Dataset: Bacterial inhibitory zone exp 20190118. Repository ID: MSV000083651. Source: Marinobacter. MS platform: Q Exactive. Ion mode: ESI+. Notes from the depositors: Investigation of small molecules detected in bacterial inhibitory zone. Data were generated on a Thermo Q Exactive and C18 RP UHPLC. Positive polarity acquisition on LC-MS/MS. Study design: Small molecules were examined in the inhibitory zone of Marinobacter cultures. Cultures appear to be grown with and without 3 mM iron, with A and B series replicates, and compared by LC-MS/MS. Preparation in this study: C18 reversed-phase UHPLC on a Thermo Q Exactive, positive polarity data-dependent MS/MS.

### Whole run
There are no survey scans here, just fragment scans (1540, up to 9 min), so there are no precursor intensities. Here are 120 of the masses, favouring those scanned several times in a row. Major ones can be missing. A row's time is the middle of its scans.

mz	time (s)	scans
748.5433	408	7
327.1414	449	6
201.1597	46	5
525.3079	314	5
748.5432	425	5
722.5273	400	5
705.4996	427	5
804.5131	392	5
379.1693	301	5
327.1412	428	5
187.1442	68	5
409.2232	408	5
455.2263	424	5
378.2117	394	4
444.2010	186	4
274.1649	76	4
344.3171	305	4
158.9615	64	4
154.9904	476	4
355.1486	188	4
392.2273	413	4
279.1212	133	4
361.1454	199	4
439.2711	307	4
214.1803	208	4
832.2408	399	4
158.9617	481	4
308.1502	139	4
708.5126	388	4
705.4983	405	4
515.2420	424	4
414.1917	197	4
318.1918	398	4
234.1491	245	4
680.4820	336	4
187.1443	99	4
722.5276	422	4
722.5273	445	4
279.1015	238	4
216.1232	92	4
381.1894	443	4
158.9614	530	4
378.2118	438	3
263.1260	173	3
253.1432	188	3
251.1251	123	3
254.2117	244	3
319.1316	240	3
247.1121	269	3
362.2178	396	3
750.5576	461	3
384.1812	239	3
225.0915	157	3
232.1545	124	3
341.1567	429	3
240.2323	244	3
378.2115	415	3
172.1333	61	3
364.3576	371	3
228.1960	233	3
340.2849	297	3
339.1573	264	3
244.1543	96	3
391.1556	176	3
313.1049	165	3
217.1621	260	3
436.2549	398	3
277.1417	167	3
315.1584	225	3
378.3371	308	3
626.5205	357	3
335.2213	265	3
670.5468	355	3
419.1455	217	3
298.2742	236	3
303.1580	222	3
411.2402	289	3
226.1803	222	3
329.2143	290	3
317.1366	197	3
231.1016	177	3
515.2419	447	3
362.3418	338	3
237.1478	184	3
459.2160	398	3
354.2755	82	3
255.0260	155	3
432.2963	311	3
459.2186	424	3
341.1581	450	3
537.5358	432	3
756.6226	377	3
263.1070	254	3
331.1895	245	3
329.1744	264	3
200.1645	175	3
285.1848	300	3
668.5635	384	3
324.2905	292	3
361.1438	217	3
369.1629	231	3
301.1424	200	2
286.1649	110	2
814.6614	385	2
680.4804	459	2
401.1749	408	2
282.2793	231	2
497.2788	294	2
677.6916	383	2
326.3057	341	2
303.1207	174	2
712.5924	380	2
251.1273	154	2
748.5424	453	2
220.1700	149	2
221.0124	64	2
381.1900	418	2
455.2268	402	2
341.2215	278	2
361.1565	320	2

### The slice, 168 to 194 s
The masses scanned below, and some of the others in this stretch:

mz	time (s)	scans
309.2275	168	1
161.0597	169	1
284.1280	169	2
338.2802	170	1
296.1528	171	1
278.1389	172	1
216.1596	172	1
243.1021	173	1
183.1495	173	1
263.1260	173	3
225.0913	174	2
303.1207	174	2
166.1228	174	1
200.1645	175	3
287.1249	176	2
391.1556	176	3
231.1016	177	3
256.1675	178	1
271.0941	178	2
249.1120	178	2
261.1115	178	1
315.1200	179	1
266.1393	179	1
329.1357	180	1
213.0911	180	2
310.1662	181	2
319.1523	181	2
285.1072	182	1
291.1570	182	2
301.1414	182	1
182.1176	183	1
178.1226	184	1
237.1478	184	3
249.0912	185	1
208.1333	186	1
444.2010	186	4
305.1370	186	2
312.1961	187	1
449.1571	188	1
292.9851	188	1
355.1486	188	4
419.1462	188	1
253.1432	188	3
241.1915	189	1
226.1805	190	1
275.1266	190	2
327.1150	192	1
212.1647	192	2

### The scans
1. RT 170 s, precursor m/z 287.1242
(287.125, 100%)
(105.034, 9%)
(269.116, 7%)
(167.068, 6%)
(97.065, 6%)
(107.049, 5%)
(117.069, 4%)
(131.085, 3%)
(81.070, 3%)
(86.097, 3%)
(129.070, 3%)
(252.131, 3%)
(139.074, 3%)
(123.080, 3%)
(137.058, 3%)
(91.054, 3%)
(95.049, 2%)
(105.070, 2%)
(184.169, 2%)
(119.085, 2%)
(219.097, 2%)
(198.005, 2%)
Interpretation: Losses from the precursor: H2O to 269.116. Fragments with one fitting formula: 105.070 C8H9+, 86.097 C5H12N+, 81.070 C6H9+. Commonly read as 86.097 (leucine or isoleucine immonium), though other structures fit. Ranked ion formulas (unconfirmed): C13H23N2OS2+, score 0.08. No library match.

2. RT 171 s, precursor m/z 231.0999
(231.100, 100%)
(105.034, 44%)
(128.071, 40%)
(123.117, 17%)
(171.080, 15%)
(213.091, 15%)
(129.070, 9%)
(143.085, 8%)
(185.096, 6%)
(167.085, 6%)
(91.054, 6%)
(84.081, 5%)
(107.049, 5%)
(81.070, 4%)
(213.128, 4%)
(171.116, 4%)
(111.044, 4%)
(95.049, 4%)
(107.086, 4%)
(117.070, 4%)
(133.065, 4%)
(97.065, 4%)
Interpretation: Losses from the precursor: CH2O2 to 185.096, C2H4O2 to 171.080, CH2O2 + H2O to 167.085. Fragments with one fitting formula: 129.070 C10H9+, 123.117 C9H15+, 107.086 C8H11+, 91.054 C7H7+, 84.081 C5H10N+, 81.070 C6H9+. No confident formula. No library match.

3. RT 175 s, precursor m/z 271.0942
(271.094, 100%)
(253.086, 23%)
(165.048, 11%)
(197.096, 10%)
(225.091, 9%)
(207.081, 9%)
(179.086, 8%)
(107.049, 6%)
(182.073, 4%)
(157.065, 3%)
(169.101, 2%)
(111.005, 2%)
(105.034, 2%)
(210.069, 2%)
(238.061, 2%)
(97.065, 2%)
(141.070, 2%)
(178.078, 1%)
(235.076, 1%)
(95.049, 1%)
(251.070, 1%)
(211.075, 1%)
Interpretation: Ion C14H16NaO4+, likely [M+Na]+ of C14H16O4; structure open.

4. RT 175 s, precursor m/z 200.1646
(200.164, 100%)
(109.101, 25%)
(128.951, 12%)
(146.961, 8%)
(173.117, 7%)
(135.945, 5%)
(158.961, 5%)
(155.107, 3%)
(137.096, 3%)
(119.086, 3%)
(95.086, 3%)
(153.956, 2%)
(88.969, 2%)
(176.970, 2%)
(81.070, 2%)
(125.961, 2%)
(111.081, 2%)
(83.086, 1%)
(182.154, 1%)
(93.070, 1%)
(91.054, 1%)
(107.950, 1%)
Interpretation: Best ion formula, uncertain: C11H22NO2+. This spectrum alone may not be enough to confirm it.

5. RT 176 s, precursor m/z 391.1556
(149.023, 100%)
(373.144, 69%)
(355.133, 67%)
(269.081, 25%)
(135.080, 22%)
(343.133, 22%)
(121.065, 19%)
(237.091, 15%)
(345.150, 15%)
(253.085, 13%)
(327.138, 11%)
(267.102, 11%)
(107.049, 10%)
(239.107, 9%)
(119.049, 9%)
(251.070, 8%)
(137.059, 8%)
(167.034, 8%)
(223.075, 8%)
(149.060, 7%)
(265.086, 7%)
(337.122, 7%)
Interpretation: Ion C24H23O5+, likely [M+H]+ of C24H22O5; structure open.
Peak assignments:
373.144 = C24H21O4+ loss of H2O
355.133 = C24H19O3+ loss of 2 H2O
345.150 = C23H21O3+ loss of CH2O2
343.133 = C23H19O3+ loss of CH4O2
337.122 = C24H17O2+ loss of 3 H2O
327.138 = C23H19O2+ loss of CH2O2 + H2O
269.081 = C16H13O4+
267.102 = C17H15O3+
265.086 = C17H13O3+
253.085 = C16H13O3+
251.070 = C16H11O3+
239.107 = C16H15O2+
237.091 = C16H13O2+
223.075 = C15H11O2+
167.034 = C8H7O4+
149.060 = C9H9O2+
149.023 = C8H5O3+
137.059 = C8H9O2+
135.080 = C9H11O+
121.065 = C8H9O+
119.049 = C8H7O+
107.049 = C7H7O+

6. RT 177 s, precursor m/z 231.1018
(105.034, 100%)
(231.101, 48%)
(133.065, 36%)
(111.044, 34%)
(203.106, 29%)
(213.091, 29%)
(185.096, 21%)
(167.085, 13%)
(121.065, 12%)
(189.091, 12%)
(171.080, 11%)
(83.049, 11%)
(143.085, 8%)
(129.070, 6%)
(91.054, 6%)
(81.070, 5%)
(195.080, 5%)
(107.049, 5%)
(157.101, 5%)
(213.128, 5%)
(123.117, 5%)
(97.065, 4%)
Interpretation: Composition C14H15O3+; not identified further.
Peak assignments:
231.101 = C14H15O3+ precursor
213.091 = C14H13O2+ loss of H2O
203.106 = C13H15O2+ loss of CO
195.080 = C14H11O+ loss of 2 H2O
189.091 = C12H13O2+ loss of C2H2O
185.096 = C13H13O+ loss of CH2O2
171.080 = C12H11O+ loss of C2H4O2
167.085 = C13H11+ loss of CH2O2 + H2O
157.101 = C12H13+ loss of C2H2O3
143.085 = C11H11+ loss of C3H4O3
133.065 = C9H9O+ loss of C5H6O2
129.070 = C10H9+
121.065 = C8H9O+
111.044 = C6H7O2+
107.049 = C7H7O+
105.034 = C7H5O+
97.065 = C6H9O+
91.054 = C7H7+
83.049 = C5H7O+
81.070 = C6H9+

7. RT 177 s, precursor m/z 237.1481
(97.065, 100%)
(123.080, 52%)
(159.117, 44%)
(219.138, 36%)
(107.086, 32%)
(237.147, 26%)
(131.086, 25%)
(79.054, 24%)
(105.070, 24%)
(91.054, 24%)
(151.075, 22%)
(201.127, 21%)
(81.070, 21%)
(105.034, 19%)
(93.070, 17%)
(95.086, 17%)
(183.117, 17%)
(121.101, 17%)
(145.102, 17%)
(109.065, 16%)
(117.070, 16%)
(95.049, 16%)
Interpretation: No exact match. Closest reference: 8-[3-oxo-2-[(E)-pent-2-enyl]cyclopenten-1-yl]octanoic acid, CCC=CCC1=C(CCCCCCCC(=O)O)CCC1=O ([M+H]+ 293.2111), shifted by -56.0626 (-C4H8). Ion C14H21O3+, neutral C14H20O3. The scaffold is a hypothesis.
Peak assignments:
237.147 = C14H21O3+ precursor
219.138 = C14H19O2+ loss of H2O
201.127 = C14H17O+ loss of 2 H2O
183.117 = C14H15+ loss of 3 H2O
159.117 = C12H15+ loss of C2H6O3
145.102 = C11H13+ loss of C3H8O3
131.086 = C10H11+
123.080 = C8H11O+
121.101 = C9H13+
117.070 = C9H9+
109.065 = C7H9O+
107.086 = C8H11+
105.070 = C8H9+
97.065 = C6H9O+
95.086 = C7H11+
95.049 = C6H7O+
93.070 = C7H9+
91.054 = C7H7+
81.070 = C6H9+
79.054 = C6H7+

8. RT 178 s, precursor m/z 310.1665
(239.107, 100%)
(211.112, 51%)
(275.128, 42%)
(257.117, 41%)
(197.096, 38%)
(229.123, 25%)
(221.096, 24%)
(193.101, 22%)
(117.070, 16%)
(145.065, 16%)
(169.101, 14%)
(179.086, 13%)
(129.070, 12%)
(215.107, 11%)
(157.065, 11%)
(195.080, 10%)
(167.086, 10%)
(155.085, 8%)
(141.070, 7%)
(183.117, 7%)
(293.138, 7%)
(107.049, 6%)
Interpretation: Ion C16H24NO5+, likely [M+NH4]+ of C16H20O5; structure open.
Peak assignments:
293.138 = C16H21O5+ loss of NH3
275.128 = C16H19O4+ loss of H2O + NH3
257.117 = C16H17O3+ loss of 2 H2O + NH3
239.107 = C16H15O2+
229.123 = C15H17O2+
221.096 = C16H13O+
215.107 = C14H15O2+
211.112 = C15H15O+
197.096 = C14H13O+
195.080 = C14H11O+
193.101 = C15H13+
183.117 = C14H15+
179.086 = C14H11+
169.101 = C13H13+
167.086 = C13H11+
157.065 = C11H9O+
155.085 = C12H11+
145.065 = C10H9O+
141.070 = C11H9+
129.070 = C10H9+
117.070 = C9H9+
107.049 = C7H7O+

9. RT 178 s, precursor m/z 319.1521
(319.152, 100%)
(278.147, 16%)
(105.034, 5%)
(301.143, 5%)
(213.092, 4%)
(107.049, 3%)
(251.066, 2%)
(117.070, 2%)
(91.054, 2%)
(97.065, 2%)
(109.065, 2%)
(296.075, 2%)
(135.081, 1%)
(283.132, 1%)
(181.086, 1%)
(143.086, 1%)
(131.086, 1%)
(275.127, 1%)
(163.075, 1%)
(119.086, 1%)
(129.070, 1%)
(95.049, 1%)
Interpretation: Losses from the precursor: H2O to 301.143. Fragments with one fitting formula: 143.086 C11H11+, 131.086 C10H11+, 129.070 C10H9+, 119.086 C9H11+, 117.070 C9H9+, 91.054 C7H7+. Ranked ion formulas (unconfirmed): C16H24NaO5+, score 0.33. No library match.

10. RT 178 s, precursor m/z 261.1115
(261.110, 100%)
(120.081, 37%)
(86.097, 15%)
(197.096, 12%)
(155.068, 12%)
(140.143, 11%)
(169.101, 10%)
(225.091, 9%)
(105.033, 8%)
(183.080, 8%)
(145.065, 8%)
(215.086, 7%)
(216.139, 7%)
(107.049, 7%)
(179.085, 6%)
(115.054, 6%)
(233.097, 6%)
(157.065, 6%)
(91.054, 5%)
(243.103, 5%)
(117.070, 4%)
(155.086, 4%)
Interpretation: Losses from the precursor: H2O to 243.103, 2 H2O to 225.091, CH2O2 + H2O to 197.096, C6H10O4 to 115.054. Fragments with one fitting formula: 155.086 C12H11+, 120.081 C8H10N+, 117.070 C9H9+, 115.054 C9H7+, 91.054 C7H7+, 86.097 C5H12N+. Commonly read as 120.081 (phenylalanine immonium), 86.097 (leucine or isoleucine immonium), though other structures fit. No confident formula. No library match.

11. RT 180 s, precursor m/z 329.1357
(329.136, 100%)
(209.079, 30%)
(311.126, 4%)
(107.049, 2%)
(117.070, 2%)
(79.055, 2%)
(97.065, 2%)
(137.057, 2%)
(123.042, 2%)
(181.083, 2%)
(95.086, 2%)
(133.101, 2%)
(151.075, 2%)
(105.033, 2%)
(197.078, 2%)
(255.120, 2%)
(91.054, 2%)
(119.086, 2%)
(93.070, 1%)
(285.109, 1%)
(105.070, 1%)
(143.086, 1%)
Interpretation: Best ion formula, uncertain: C17H22NaO5+.
Peak assignments:
329.136 = C17H22NaO5+ precursor
311.126 = C17H20NaO4+ loss of H2O
285.109 = C15H18NaO4+ loss of C2H4O
209.079 = C9H14NaO4+
197.078 = C8H14NaO4+
181.083 = C8H14NaO3+
151.075 = C9H11O2+
143.086 = C11H11+
137.057 = C6H10NaO2+
133.101 = C10H13+
123.042 = C5H8NaO2+
119.086 = C9H11+
117.070 = C9H9+
107.049 = C7H7O+
105.070 = C8H9+
105.033 = C7H5O+
97.065 = C6H9O+
95.086 = C7H11+
93.070 = C7H9+
91.054 = C7H7+
79.055 = C6H7+

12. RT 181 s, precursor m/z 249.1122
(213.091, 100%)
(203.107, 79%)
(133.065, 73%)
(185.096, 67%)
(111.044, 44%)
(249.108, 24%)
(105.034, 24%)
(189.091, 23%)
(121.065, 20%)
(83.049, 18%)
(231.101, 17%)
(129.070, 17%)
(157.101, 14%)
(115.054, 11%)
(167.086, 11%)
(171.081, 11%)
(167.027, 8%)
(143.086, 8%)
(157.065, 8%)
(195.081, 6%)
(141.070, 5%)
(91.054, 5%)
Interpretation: Comes out with scan 3, and the two masses fit one molecule, C14H16O4, as [M+Na]+ there and [M+H]+ here. The ion is then C14H17O4+.
Peak assignments:
231.101 = C14H15O3+ loss of H2O
213.091 = C14H13O2+ loss of 2 H2O
203.107 = C13H15O2+ loss of CH2O2
195.081 = C14H11O+ loss of 3 H2O
189.091 = C12H13O2+ loss of C2H4O2
185.096 = C13H13O+ loss of CH2O2 + H2O
171.081 = C12H11O+ loss of C2H6O3
167.086 = C13H11+
157.101 = C12H13+ loss of C2H4O4
157.065 = C11H9O+ loss of C3H8O3
143.086 = C11H11+
141.070 = C11H9+
133.065 = C9H9O+
129.070 = C10H9+
121.065 = C8H9O+
115.054 = C9H7+
111.044 = C6H7O2+
105.034 = C7H5O+
91.054 = C7H7+
83.049 = C5H7O+

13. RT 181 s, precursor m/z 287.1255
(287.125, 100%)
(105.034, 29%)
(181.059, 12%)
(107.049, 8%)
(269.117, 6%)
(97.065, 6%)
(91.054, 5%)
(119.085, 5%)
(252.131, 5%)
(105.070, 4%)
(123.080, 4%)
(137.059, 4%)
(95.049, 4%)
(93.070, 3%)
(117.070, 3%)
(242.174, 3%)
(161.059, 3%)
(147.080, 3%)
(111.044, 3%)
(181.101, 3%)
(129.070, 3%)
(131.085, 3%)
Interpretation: Composition C15H20NaO4+; not identified further. This ion alone may not settle the call.
Peak assignments:
287.125 = C15H20NaO4+ precursor
269.117 = C15H18NaO3+ loss of H2O
181.101 = C14H13+
161.059 = C10H9O2+
147.080 = C10H11O+
137.059 = C8H9O2+
131.085 = C10H11+
129.070 = C10H9+
123.080 = C8H11O+
119.085 = C9H11+
117.070 = C9H9+
111.044 = C6H7O2+
107.049 = C7H7O+
105.070 = C8H9+
105.034 = C7H5O+
97.065 = C6H9O+
95.049 = C6H7O+
93.070 = C7H9+
91.054 = C7H7+

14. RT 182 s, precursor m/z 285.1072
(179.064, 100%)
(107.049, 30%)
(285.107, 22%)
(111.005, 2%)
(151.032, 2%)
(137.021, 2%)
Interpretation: Ion C16H17N2OS+, likely [M+H]+ of C16H16N2OS; structure open.
Peak assignments:
285.107 = C16H17N2OS+ precursor
179.064 = C9H11N2S+
107.049 = C7H7O+

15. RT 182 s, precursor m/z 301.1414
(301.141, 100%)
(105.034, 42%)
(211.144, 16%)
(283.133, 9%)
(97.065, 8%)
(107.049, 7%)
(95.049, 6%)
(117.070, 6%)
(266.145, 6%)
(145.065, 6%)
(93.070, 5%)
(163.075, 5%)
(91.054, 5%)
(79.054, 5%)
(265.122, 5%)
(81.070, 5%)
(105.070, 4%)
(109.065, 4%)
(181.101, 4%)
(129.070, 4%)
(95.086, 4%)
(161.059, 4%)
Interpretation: Best ion formula, uncertain: C16H22NaO4+. This ion alone may not settle the call.
Peak assignments:
301.141 = C16H22NaO4+ precursor
283.133 = C16H20NaO3+ loss of H2O
181.101 = C14H13+
163.075 = C10H11O2+
161.059 = C10H9O2+
145.065 = C10H9O+
129.070 = C10H9+
117.070 = C9H9+
109.065 = C7H9O+
107.049 = C7H7O+
105.070 = C8H9+
105.034 = C7H5O+
97.065 = C6H9O+
95.086 = C7H11+
95.049 = C6H7O+
93.070 = C7H9+
91.054 = C7H7+
81.070 = C6H9+
79.054 = C6H7+

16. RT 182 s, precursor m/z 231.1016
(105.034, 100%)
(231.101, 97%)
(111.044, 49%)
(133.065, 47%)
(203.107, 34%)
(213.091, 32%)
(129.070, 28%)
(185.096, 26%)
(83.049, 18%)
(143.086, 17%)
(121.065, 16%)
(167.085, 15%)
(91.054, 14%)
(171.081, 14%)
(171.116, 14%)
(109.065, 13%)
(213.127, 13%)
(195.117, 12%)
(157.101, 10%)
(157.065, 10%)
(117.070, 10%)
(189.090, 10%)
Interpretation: Composition C14H15O3+; not identified further.
Peak assignments:
231.101 = C14H15O3+ precursor
213.091 = C14H13O2+ loss of H2O
203.107 = C13H15O2+ loss of CO
189.090 = C12H13O2+ loss of C2H2O
185.096 = C13H13O+ loss of CH2O2
171.081 = C12H11O+ loss of C2H4O2
167.085 = C13H11+ loss of CH2O2 + H2O
157.101 = C12H13+ loss of C2H2O3
157.065 = C11H9O+ loss of C3H6O2
143.086 = C11H11+ loss of C3H4O3
133.065 = C9H9O+ loss of C5H6O2
129.070 = C10H9+
121.065 = C8H9O+
117.070 = C9H9+
111.044 = C6H7O2+
109.065 = C7H9O+
105.034 = C7H5O+
91.054 = C7H7+
83.049 = C5H7O+

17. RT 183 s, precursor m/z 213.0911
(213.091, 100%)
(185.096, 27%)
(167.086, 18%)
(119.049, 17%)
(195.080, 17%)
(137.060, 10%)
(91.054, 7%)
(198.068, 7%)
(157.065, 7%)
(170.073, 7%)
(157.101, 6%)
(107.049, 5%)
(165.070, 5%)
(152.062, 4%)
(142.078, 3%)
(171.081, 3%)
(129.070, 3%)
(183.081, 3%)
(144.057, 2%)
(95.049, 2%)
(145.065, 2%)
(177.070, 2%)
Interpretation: Composition C14H13O2+; not identified further.
Peak assignments:
213.091 = C14H13O2+ precursor
195.080 = C14H11O+ loss of H2O
185.096 = C13H13O+ loss of CO
183.081 = C13H11O+ loss of CH2O
177.070 = C14H9+ loss of 2 H2O
171.081 = C12H11O+ loss of C2H2O
167.086 = C13H11+ loss of CH2O2
165.070 = C13H9+ loss of CH4O2
157.101 = C12H13+ loss of C2O2
157.065 = C11H9O+ loss of C3H4O
145.065 = C10H9O+ loss of C4H4O
137.060 = C8H9O2+ loss of C6H4
129.070 = C10H9+ loss of C4H4O2
119.049 = C8H7O+ loss of C6H6O
107.049 = C7H7O+
95.049 = C6H7O+
91.054 = C7H7+

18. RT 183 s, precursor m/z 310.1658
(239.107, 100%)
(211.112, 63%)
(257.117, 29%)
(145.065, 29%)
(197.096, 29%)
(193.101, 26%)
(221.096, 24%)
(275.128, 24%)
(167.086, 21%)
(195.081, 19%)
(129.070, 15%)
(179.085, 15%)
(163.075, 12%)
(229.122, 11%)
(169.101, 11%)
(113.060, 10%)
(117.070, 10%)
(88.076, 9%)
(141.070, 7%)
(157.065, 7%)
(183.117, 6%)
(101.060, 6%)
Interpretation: Ion C16H24NO5+, likely [M+NH4]+ of C16H20O5; structure open.
Peak assignments:
275.128 = C16H19O4+ loss of H2O + NH3
257.117 = C16H17O3+ loss of 2 H2O + NH3
239.107 = C16H15O2+
229.122 = C15H17O2+
221.096 = C16H13O+
211.112 = C15H15O+
197.096 = C14H13O+
195.081 = C14H11O+
193.101 = C15H13+
183.117 = C14H15+
179.085 = C14H11+
169.101 = C13H13+
167.086 = C13H11+
163.075 = C10H11O2+
157.065 = C11H9O+
145.065 = C10H9O+
141.070 = C11H9+
129.070 = C10H9+
117.070 = C9H9+
113.060 = C6H9O2+
101.060 = C5H9O2+

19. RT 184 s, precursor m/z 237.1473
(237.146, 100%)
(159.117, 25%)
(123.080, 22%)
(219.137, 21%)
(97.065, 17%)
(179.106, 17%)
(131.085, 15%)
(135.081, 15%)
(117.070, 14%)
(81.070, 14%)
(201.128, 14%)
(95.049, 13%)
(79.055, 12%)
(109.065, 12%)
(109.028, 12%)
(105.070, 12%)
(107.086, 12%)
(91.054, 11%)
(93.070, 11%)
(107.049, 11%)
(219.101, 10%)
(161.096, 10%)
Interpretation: Composition C14H21O3+; not identified further.
Ranked candidates for C14H20O3 [M+H]+:
10% CC(=O)C=C(C)C12OOC(C=C1C)CC2(C)C
90% none of these
Peak assignments:
237.146 = C14H21O3+ precursor
219.137 = C14H19O2+ loss of H2O
201.128 = C14H17O+ loss of 2 H2O
179.106 = C11H15O2+ loss of C3H6O
161.096 = C11H13O+ loss of C3H8O2
159.117 = C12H15+ loss of C2H6O3
135.081 = C9H11O+
131.085 = C10H11+
123.080 = C8H11O+
117.070 = C9H9+
109.065 = C7H9O+
109.028 = C6H5O2+
107.086 = C8H11+
107.049 = C7H7O+
105.070 = C8H9+
97.065 = C6H9O+
95.049 = C6H7O+
93.070 = C7H9+
91.054 = C7H7+
81.070 = C6H9+
79.055 = C6H7+

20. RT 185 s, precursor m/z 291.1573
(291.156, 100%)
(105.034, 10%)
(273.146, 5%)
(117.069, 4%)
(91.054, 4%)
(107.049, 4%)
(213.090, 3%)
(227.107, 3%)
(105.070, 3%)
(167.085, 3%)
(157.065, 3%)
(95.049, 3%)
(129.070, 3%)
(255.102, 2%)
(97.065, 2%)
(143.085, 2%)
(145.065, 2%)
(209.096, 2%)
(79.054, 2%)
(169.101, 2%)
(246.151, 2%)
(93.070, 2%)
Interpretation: Losses from the precursor: H2O to 273.146. Fragments with one fitting formula: 93.070 C7H9+, 91.054 C7H7+, 79.054 C6H7+. Commonly read as 91.054 (benzyl or tropylium), though other structures fit. No confident formula. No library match.

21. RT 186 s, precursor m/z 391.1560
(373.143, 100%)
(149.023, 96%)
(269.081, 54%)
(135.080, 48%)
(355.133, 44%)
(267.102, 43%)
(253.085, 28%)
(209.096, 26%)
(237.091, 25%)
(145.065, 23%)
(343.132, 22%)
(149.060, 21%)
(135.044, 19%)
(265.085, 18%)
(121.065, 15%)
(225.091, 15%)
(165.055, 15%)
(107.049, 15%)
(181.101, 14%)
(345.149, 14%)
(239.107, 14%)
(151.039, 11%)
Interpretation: Ion C24H23O5+, likely [M+H]+ of C24H22O5; structure open.
Peak assignments:
373.143 = C24H21O4+ loss of H2O
355.133 = C24H19O3+ loss of 2 H2O
345.149 = C23H21O3+ loss of CH2O2
343.132 = C23H19O3+ loss of CH4O2
269.081 = C16H13O4+
267.102 = C17H15O3+
265.085 = C17H13O3+
253.085 = C16H13O3+
239.107 = C16H15O2+
237.091 = C16H13O2+
225.091 = C15H13O2+
209.096 = C15H13O+
181.101 = C14H13+
165.055 = C9H9O3+
151.039 = C8H7O3+
149.060 = C9H9O2+
149.023 = C8H5O3+
145.065 = C10H9O+
135.080 = C9H11O+
135.044 = C8H7O2+
121.065 = C8H9O+
107.049 = C7H7O+

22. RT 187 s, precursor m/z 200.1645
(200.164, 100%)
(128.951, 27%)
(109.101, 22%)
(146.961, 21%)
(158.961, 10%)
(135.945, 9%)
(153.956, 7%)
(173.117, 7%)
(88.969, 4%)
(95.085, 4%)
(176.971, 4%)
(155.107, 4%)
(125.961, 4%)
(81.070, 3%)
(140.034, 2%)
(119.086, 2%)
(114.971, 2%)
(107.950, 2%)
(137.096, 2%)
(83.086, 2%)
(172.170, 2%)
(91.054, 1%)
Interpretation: Best ion formula, uncertain: C11H22NO2+. This spectrum alone may not be enough to confirm it.

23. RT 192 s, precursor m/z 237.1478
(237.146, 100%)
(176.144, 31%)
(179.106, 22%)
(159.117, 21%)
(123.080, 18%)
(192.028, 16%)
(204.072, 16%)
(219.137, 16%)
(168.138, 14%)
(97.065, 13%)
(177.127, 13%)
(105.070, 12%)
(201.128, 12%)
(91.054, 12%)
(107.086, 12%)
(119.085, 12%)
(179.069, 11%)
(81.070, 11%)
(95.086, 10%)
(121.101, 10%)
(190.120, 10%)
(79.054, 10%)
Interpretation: Ion C14H21O3+, likely [M+H]+ of C14H20O3; structure open.
Peak assignments:
237.146 = C14H21O3+ precursor
219.137 = C14H19O2+ loss of H2O
201.128 = C14H17O+ loss of 2 H2O
179.106 = C11H15O2+ loss of C3H6O
179.069 = C10H11O3+ loss of C4H10
177.127 = C12H17O+ loss of C2H4O2
159.117 = C12H15+ loss of C2H6O3
123.080 = C8H11O+
121.101 = C9H13+
119.085 = C9H11+
107.086 = C8H11+
105.070 = C8H9+
97.065 = C6H9O+
95.086 = C7H11+
91.054 = C7H7+
81.070 = C6H9+
79.054 = C6H7+

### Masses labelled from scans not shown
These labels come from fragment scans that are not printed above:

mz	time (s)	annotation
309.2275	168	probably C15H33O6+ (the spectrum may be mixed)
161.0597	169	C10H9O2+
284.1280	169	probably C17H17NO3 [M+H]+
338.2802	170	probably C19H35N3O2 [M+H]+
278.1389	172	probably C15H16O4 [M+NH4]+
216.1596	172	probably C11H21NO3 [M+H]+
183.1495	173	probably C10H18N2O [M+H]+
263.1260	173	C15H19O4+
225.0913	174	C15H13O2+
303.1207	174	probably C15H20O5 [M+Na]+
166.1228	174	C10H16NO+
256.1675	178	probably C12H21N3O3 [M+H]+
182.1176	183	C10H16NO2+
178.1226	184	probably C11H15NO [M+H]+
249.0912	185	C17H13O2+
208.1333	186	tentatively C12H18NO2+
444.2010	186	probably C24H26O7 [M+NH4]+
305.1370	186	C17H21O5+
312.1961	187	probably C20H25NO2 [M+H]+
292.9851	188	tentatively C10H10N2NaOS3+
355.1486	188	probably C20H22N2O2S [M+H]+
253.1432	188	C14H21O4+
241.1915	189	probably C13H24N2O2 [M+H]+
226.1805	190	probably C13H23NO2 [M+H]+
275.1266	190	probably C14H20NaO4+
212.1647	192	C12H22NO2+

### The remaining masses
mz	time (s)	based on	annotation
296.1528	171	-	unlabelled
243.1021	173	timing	probably [M+H-H2O]+ of the molecule that gives 278.1389 (C15H16O4)
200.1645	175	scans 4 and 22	tentatively C11H22NO2+
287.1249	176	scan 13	probably C15H20NaO4+
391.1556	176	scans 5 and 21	probably C24H22O5 [M+H]+
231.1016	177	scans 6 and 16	C14H15O3+
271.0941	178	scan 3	probably C14H16O4 [M+Na]+
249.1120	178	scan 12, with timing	probably [M+H]+ of the molecule that gives 271.0941 (C14H16O4)
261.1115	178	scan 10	unlabelled
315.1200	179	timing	probably [M+Na]+ of the molecule that gives 310.1662 (C16H20O5)
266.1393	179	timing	probably [M+NH4]+ of the molecule that gives 271.0941 (C14H16O4)
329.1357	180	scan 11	tentatively C17H22NaO5+
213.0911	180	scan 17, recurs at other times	C14H13O2+ (perhaps background, or a peak's tail)
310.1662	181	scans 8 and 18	probably C16H20O5 [M+NH4]+
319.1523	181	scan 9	unlabelled
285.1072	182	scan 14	probably C16H16N2OS [M+H]+
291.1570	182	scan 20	unlabelled
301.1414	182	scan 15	tentatively C16H22NaO4+
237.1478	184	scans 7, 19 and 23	probably C14H20O3 [M+H]+
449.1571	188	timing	probably [M+Na]+ of the molecule that gives 444.2010 (C24H26O7)
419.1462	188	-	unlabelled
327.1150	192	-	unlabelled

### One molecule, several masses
- At 172 s, 2 masses probably come from one molecule, C15H16O4: 278.1389 [M+NH4]+ and 243.1021 [M+H-H2O]+.
- At 178 s, 3 masses probably come from one molecule, C14H16O4: 271.0941 [M+Na]+, 249.1120 [M+H]+ and 266.1393 [M+NH4]+.
- At 181 s, 2 masses probably come from one molecule, C16H20O5: 310.1662 [M+NH4]+ and 315.1200 [M+Na]+.
- At 186 s, 2 masses probably come from one molecule, C24H26O7: 444.2010 [M+NH4]+ and 449.1571 [M+Na]+.